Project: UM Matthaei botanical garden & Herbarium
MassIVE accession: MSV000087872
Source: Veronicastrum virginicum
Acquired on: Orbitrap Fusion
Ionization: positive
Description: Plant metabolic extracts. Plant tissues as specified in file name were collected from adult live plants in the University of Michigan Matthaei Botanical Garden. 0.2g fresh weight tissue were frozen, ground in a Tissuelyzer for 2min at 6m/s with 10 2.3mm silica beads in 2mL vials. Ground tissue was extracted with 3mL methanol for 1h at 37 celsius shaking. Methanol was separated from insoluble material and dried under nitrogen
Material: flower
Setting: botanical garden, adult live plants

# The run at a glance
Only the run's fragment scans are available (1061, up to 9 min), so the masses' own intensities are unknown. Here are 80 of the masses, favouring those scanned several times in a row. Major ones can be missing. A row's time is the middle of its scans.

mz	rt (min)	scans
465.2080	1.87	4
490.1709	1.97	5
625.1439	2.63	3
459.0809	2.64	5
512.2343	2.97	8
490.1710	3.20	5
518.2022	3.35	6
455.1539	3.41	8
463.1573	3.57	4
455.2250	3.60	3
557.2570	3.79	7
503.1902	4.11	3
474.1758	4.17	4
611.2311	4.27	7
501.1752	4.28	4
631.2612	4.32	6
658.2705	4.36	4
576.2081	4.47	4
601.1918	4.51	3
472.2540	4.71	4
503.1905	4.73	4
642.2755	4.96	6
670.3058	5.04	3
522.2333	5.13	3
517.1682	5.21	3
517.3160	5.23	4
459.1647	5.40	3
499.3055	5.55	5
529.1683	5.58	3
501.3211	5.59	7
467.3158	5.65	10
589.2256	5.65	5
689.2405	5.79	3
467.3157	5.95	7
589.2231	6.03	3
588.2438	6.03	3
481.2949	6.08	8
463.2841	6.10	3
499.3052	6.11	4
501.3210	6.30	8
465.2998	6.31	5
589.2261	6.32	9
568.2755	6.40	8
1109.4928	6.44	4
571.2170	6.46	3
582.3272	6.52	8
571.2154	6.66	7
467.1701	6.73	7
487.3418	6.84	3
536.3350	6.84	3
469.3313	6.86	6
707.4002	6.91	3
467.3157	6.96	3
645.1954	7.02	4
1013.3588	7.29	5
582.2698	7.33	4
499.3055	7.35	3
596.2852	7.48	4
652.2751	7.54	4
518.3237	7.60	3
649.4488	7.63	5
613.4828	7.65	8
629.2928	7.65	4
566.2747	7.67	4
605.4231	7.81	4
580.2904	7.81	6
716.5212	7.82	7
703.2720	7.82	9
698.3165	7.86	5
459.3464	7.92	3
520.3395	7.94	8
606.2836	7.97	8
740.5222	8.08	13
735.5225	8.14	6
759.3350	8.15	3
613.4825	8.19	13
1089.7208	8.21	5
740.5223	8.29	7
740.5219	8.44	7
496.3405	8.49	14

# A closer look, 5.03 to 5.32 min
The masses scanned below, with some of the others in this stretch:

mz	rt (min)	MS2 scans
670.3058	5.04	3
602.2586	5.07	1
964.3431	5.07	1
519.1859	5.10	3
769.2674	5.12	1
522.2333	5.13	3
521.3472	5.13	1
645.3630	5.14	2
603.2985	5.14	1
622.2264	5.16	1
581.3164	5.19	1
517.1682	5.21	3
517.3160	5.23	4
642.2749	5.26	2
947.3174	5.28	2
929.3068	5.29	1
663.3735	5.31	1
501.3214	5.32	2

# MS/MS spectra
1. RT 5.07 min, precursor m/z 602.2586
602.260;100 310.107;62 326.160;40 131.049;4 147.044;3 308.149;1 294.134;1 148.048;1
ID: Ranked ion formulas (unconfirmed): C31H40NO11+ 0.49.

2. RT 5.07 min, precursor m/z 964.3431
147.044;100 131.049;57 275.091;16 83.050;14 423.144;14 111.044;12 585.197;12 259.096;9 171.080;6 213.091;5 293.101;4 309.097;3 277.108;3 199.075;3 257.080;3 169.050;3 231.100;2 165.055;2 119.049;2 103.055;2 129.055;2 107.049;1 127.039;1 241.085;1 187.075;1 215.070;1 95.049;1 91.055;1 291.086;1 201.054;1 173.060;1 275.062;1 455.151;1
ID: Best ion formula, uncertain: C45H58NO22+. This ion alone may not settle the call.
Peak formulas, by exact mass:
  m/z 585.197 C30H33O12+
  m/z 423.144 C24H23O7+
  m/z 293.101 C15H17O6+
  m/z 275.091 C15H15O5+
  m/z 259.096 C15H15O4+
  m/z 213.091 C14H13O2+
  m/z 171.080 C12H11O+
  m/z 147.044 C9H7O2+
  m/z 111.044 C6H7O2+
  m/z 83.050 C5H7O+

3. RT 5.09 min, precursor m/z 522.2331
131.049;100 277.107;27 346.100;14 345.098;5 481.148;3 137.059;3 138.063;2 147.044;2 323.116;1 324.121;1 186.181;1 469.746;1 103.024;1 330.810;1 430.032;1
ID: Best ion formula, uncertain: C26H36NO10+. This scan alone may not settle the call.
Peak formulas, by exact mass:
  m/z 345.098 C18H17O7+
  m/z 277.107 C15H17O5+

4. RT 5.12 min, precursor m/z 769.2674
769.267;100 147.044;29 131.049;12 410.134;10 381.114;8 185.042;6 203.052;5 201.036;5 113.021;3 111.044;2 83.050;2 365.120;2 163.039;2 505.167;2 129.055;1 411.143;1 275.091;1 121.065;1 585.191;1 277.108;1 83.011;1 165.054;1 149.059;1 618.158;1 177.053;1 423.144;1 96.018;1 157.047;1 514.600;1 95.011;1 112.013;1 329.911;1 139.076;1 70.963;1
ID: Tentatively COc1cc(C2OC(c3cc(OC)c(OC(CO)C(O)c4ccc(OC5OC(CO)C(O)C(O)C5O)c(OC)c4)c(OC)c3)C3COCC23)ccc1O or a related isomer (C37H46O16, [M+Na]+). This scan alone may not settle the call.
Peak formulas, by exact mass:
  m/z 769.267 C37H46NaO16+ (precursor)
  m/z 505.167 C23H30NaO11+
  m/z 410.134 C21H23NaO7+•
  m/z 365.120 C16H22NaO8+
  m/z 277.108 C15H17O5+
  m/z 203.052 C6H12NaO6+
  m/z 201.036 C6H10NaO6+
  m/z 185.042 C6H10NaO5+
  m/z 163.039 C9H7O3+
  m/z 147.044 C9H7O2+
  m/z 129.055 C6H9O3+
  m/z 121.065 C8H9O+
  m/z 113.021 C3H6NaO3+
  m/z 111.044 C6H7O2+
  m/z 83.050 C5H7O+
  m/z 83.011 C2H4NaO2+

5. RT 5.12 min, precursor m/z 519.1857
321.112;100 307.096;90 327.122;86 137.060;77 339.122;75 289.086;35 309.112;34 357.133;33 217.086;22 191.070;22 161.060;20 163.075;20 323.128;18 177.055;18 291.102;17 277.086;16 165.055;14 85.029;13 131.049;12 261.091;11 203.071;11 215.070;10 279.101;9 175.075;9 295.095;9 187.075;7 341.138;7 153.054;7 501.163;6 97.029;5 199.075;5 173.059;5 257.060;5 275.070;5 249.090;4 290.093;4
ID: Ion formula C26H31O11+; adduct and structure open.
Peak formulas, by exact mass:
  m/z 357.133 C20H21O6+
  m/z 341.138 C20H21O5+
  m/z 339.122 C20H19O5+
  m/z 327.122 C19H19O5+
  m/z 323.128 C20H19O4+
  m/z 321.112 C20H17O4+
  m/z 309.112 C19H17O4+
  m/z 307.096 C19H15O4+
  m/z 291.102 C19H15O3+
  m/z 279.101 C18H15O3+
  m/z 277.086 C18H13O3+
  m/z 275.070 C18H11O3+
  m/z 261.091 C18H13O2+
  m/z 217.086 C13H13O3+
  m/z 215.070 C13H11O3+
  m/z 203.071 C12H11O3+
  m/z 199.075 C13H11O2+
  m/z 191.070 C11H11O3+
  m/z 187.075 C12H11O2+
  m/z 177.055 C10H9O3+
  m/z 175.075 C11H11O2+
  m/z 173.059 C11H9O2+
  m/z 165.055 C9H9O3+
  m/z 163.075 C10H11O2+
  m/z 161.060 C10H9O2+
  m/z 153.054 C8H9O3+
  m/z 137.060 C8H9O2+
  m/z 97.029 C5H5O2+
  m/z 85.029 C4H5O2+

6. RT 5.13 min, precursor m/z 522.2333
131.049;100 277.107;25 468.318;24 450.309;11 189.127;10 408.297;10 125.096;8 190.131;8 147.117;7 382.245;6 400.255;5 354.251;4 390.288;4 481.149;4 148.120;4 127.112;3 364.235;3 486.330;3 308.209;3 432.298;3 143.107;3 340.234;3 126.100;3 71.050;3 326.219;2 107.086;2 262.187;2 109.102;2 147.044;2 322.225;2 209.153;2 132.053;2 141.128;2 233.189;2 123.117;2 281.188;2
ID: Best ion formula, uncertain: C26H36NO10+.
Peak formulas, by exact mass:
  m/z 277.107 C15H17O5+
  m/z 189.127 C13H17O+
  m/z 147.117 C11H15+
  m/z 125.096 C8H13O+

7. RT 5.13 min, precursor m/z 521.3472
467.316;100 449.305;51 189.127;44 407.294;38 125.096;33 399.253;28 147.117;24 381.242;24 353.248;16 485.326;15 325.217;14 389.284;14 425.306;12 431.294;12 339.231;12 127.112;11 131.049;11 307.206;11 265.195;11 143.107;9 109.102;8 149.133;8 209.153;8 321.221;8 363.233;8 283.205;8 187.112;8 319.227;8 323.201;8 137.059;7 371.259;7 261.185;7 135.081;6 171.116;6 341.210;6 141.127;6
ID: Ion C30H49O7+, likely [M+H]+ of C30H48O7; structure open.
Peak formulas, by exact mass:
  m/z 485.326 C30H45O5+ (loss of 2 H2O)
  m/z 467.316 C30H43O4+ (loss of 3 H2O)
  m/z 449.305 C30H41O3+
  m/z 431.294 C30H39O2+
  m/z 425.306 C28H41O3+
  m/z 407.294 C28H39O2+
  m/z 389.284 C28H37O+
  m/z 371.259 C24H35O3+
  m/z 319.227 C20H31O3+
  m/z 283.205 C20H27O+
  m/z 265.195 C20H25+
  m/z 261.185 C17H25O2+
  m/z 189.127 C13H17O+
  m/z 187.112 C13H15O+
  m/z 171.116 C13H15+
  m/z 149.133 C11H17+
  m/z 147.117 C11H15+
  m/z 143.107 C8H15O2+
  m/z 141.127 C9H17O+
  m/z 137.059 C8H9O2+
  m/z 135.081 C9H11O+
  m/z 127.112 C8H15O+
  m/z 125.096 C8H13O+
  m/z 109.102 C8H13+

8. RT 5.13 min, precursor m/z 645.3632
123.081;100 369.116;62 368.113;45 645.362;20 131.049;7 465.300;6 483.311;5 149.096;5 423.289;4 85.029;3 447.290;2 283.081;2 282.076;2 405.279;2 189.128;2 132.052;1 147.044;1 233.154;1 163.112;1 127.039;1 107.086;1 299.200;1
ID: Ion formula C36H53O10+; adduct and structure open.
Peak formulas, by exact mass:
  m/z 645.362 C36H53O10+ (precursor)
  m/z 483.311 C30H43O5+
  m/z 465.300 C30H41O4+
  m/z 368.113 C17H20O9+•
  m/z 149.096 C10H13O+
  m/z 123.081 C8H11O+

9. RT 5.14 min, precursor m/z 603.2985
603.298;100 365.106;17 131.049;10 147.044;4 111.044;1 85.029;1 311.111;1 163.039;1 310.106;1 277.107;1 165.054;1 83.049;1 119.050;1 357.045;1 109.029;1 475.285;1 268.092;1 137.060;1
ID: Best ion formula, uncertain: C27H48NaO13+. This ion alone may not settle the call.
Peak formulas, by exact mass:
  m/z 603.298 C27H48NaO13+ (precursor)
  m/z 365.106 C12H22NaO11+
  m/z 311.111 C13H20NaO7+
  m/z 277.107 C15H17O5+
  m/z 165.054 C9H9O3+
  m/z 163.039 C9H7O3+
  m/z 147.044 C9H7O2+
  m/z 111.044 C6H7O2+
  m/z 85.029 C4H5O2+
  m/z 83.049 C5H7O+

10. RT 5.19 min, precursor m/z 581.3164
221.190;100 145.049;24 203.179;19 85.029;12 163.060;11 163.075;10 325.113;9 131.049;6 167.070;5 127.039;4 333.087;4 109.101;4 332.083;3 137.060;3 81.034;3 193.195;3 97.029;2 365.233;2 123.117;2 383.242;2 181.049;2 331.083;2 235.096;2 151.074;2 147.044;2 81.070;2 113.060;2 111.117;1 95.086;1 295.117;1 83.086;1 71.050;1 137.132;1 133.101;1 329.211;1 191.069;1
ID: Ion C27H49O13+, likely [M+H]+ of C27H48O13; structure open.
Peak formulas, by exact mass:
  m/z 325.113 C12H21O10+
  m/z 221.190 C15H25O+
  m/z 203.179 C15H23+
  m/z 167.070 C9H11O3+
  m/z 163.075 C10H11O2+
  m/z 163.060 C6H11O5+
  m/z 145.049 C6H9O4+
  m/z 127.039 C6H7O3+
  m/z 85.029 C4H5O2+

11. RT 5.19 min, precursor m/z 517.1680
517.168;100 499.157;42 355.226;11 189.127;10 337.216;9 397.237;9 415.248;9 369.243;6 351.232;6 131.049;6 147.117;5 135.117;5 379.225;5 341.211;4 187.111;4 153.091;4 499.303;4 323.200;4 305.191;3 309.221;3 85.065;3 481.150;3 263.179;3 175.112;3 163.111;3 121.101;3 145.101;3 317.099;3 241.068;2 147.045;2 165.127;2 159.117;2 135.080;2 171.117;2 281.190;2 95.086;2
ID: Ion C24H30NaO11+, likely [M+Na]+ of C24H30O11; structure open.
Peak formulas, by exact mass:
  m/z 517.168 C24H30NaO11+ (precursor)
  m/z 499.157 C24H28NaO10+ (loss of H2O)
  m/z 317.099 C15H18NaO6+
  m/z 281.190 C20H25O+
  m/z 263.179 C20H23+
  m/z 241.068 C9H14NaO6+
  m/z 189.127 C13H17O+
  m/z 187.111 C13H15O+
  m/z 175.112 C12H15O+
  m/z 171.117 C13H15+
  m/z 165.127 C11H17O+
  m/z 163.111 C11H15O+
  m/z 159.117 C12H15+
  m/z 153.091 C9H13O2+
  m/z 147.117 C11H15+
  m/z 147.045 C9H7O2+
  m/z 145.101 C11H13+
  m/z 135.117 C10H15+
  m/z 135.080 C9H11O+
  m/z 121.101 C9H13+
  m/z 95.086 C7H11+
  m/z 85.065 C5H9O+

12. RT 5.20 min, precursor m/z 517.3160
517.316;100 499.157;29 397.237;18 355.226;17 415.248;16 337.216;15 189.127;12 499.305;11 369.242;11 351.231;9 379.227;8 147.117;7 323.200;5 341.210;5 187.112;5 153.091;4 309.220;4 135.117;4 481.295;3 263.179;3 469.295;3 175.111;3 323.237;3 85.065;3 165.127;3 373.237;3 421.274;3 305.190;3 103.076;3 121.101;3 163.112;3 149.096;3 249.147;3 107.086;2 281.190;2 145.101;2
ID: Best ion formula, uncertain: C30H45O7+.
Peak formulas, by exact mass:
  m/z 517.316 C30H45O7+ (precursor)
  m/z 499.305 C30H43O6+ (loss of H2O)
  m/z 481.295 C30H41O5+ (loss of 2 H2O)
  m/z 469.295 C29H41O5+ (loss of CH4O2)
  m/z 421.274 C28H37O3+
  m/z 415.248 C25H35O5+
  m/z 397.237 C25H33O4+
  m/z 373.237 C23H33O4+
  m/z 369.242 C24H33O3+
  m/z 355.226 C23H31O3+
  m/z 351.231 C24H31O2+
  m/z 341.210 C22H29O3+
  m/z 337.216 C23H29O2+
  m/z 323.237 C23H31O+
  m/z 323.200 C22H27O2+
  m/z 309.220 C22H29O+
  m/z 281.190 C20H25O+
  m/z 263.179 C20H23+
  m/z 189.127 C13H17O+
  m/z 187.112 C13H15O+
  m/z 175.111 C12H15O+
  m/z 165.127 C11H17O+
  m/z 163.112 C11H15O+
  m/z 153.091 C9H13O2+
  m/z 149.096 C10H13O+
  m/z 147.117 C11H15+
  m/z 145.101 C11H13+
  m/z 135.117 C10H15+
  m/z 121.101 C9H13+
  m/z 107.086 C8H11+
  m/z 103.076 C5H11O2+
  m/z 85.065 C5H9O+

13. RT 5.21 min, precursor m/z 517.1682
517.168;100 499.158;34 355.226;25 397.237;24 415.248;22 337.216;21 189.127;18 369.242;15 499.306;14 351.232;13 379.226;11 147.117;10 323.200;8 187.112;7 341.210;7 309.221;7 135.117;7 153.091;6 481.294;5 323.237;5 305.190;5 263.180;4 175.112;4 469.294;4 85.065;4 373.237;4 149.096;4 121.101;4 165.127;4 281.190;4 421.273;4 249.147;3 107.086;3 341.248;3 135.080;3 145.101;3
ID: Ion C24H30NaO11+, likely [M+Na]+ of C24H30O11; structure open.
Peak formulas, by exact mass:
  m/z 517.168 C24H30NaO11+ (precursor)
  m/z 499.158 C24H28NaO10+ (loss of H2O)
  m/z 263.180 C20H23+
  m/z 249.147 C13H22NaO3+
  m/z 189.127 C13H17O+
  m/z 187.112 C13H15O+
  m/z 175.112 C12H15O+
  m/z 165.127 C11H17O+
  m/z 153.091 C9H13O2+
  m/z 149.096 C10H13O+
  m/z 147.117 C11H15+
  m/z 145.101 C11H13+
  m/z 135.117 C10H15+
  m/z 135.080 C9H11O+
  m/z 121.101 C9H13+
  m/z 107.086 C8H11+
  m/z 85.065 C5H9O+

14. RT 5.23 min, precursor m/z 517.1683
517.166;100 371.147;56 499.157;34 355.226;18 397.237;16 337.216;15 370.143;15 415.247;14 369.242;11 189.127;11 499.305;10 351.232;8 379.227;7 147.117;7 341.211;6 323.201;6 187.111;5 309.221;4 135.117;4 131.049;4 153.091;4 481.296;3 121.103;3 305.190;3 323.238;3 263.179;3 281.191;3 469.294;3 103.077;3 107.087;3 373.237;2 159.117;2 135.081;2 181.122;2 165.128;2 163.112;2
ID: Losses from the precursor: H2O to 499.157. Low-mass fragments fit 147.117 C11H15+, 135.117 C10H15+.

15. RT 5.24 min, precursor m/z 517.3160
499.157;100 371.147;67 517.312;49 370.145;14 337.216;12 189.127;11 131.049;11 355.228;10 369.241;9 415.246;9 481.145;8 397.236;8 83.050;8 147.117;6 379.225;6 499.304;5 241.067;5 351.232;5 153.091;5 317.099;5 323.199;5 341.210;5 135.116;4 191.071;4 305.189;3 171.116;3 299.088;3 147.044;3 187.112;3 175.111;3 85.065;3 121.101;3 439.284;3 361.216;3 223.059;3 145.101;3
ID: Ion C30H45O7+, likely [M+H]+ of C30H44O7; structure open.

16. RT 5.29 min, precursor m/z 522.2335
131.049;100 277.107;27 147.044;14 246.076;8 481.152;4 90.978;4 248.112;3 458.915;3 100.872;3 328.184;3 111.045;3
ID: Ion C26H36NO10+, likely [M+NH4]+ of C26H32O10; structure open. This scan alone may not settle the call.
Peak formulas, by exact mass:
  m/z 277.107 C15H17O5+
  m/z 246.076 C13H12NO4+
  m/z 147.044 C9H7O2+

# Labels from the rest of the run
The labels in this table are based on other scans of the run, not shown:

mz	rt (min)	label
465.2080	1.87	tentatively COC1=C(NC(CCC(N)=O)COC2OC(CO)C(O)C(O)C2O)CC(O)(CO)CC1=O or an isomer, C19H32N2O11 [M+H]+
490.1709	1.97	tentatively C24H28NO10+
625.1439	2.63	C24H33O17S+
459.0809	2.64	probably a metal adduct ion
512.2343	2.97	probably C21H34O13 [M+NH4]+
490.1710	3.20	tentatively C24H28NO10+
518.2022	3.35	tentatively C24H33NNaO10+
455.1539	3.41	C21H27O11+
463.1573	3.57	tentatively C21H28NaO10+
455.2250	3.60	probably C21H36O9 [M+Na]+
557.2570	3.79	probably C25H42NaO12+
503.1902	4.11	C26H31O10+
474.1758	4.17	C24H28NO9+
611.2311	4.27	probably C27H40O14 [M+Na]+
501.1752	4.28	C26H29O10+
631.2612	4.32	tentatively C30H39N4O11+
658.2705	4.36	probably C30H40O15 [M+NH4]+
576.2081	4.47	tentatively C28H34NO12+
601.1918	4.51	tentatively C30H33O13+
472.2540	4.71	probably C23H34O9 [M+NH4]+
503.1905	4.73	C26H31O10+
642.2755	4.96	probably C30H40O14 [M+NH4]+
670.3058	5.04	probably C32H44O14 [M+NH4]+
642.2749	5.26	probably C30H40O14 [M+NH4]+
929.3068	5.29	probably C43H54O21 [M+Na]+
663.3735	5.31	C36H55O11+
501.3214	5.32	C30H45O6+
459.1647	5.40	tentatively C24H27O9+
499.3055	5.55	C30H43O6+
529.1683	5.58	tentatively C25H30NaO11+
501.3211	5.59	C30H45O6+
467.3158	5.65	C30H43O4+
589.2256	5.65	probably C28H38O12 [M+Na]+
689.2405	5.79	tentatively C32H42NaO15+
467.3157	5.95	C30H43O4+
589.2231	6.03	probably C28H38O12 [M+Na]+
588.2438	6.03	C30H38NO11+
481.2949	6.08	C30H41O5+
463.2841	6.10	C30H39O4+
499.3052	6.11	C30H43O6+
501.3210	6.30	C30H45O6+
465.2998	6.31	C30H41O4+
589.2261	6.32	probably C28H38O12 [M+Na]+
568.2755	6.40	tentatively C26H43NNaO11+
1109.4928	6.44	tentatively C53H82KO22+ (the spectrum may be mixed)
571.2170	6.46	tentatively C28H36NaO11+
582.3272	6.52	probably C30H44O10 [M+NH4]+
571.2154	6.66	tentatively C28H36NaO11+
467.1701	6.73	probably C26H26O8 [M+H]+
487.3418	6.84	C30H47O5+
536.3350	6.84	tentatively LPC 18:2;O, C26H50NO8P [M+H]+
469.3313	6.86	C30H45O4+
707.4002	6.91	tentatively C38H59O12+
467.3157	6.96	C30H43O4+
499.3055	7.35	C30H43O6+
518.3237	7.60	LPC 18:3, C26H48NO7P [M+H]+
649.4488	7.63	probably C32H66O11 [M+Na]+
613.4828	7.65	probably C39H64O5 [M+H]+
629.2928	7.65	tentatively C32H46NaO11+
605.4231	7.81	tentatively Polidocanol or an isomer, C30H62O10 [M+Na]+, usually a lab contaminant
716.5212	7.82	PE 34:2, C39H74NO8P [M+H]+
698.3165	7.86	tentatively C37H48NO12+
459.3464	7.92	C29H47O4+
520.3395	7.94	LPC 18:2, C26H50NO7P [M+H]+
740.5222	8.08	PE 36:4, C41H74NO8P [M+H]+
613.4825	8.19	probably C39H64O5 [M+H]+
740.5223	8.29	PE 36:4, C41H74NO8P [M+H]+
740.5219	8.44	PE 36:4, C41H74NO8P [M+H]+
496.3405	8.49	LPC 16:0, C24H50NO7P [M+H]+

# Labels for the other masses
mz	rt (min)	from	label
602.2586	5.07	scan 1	no label
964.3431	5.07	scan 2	tentatively C45H58NO22+
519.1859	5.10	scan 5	C26H31O11+
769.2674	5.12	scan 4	tentatively COc1cc(C2OC(c3cc(OC)c(OC(CO)C(O)c4ccc(OC5OC(CO)C(O)C(O)C5O)c(OC)c4)c(OC)c3)C3COCC23)ccc1O or an isomer, C37H46O16 [M+Na]+
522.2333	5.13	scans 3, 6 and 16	probably C26H32O10 [M+NH4]+
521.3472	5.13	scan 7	probably C30H48O7 [M+H]+
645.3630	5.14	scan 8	C36H53O10+
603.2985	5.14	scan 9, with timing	probably [M+Na]+ of the molecule that gives 581.3164 (C27H48O13)
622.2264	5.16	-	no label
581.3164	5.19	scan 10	probably C27H48O13 [M+H]+
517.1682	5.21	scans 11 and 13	probably C24H30O11 [M+Na]+
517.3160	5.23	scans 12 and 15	probably C30H44O7 [M+H]+
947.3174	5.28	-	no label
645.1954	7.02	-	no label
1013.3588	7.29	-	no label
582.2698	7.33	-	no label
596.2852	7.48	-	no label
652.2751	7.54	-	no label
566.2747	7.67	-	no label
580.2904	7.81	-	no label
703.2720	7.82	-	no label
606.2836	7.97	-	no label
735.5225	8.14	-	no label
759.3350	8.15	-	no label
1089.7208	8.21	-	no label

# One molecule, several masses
- At 5.19 min, 2 masses probably come from one molecule, C27H48O13: 581.3164 [M+H]+ and 603.2985 [M+Na]+.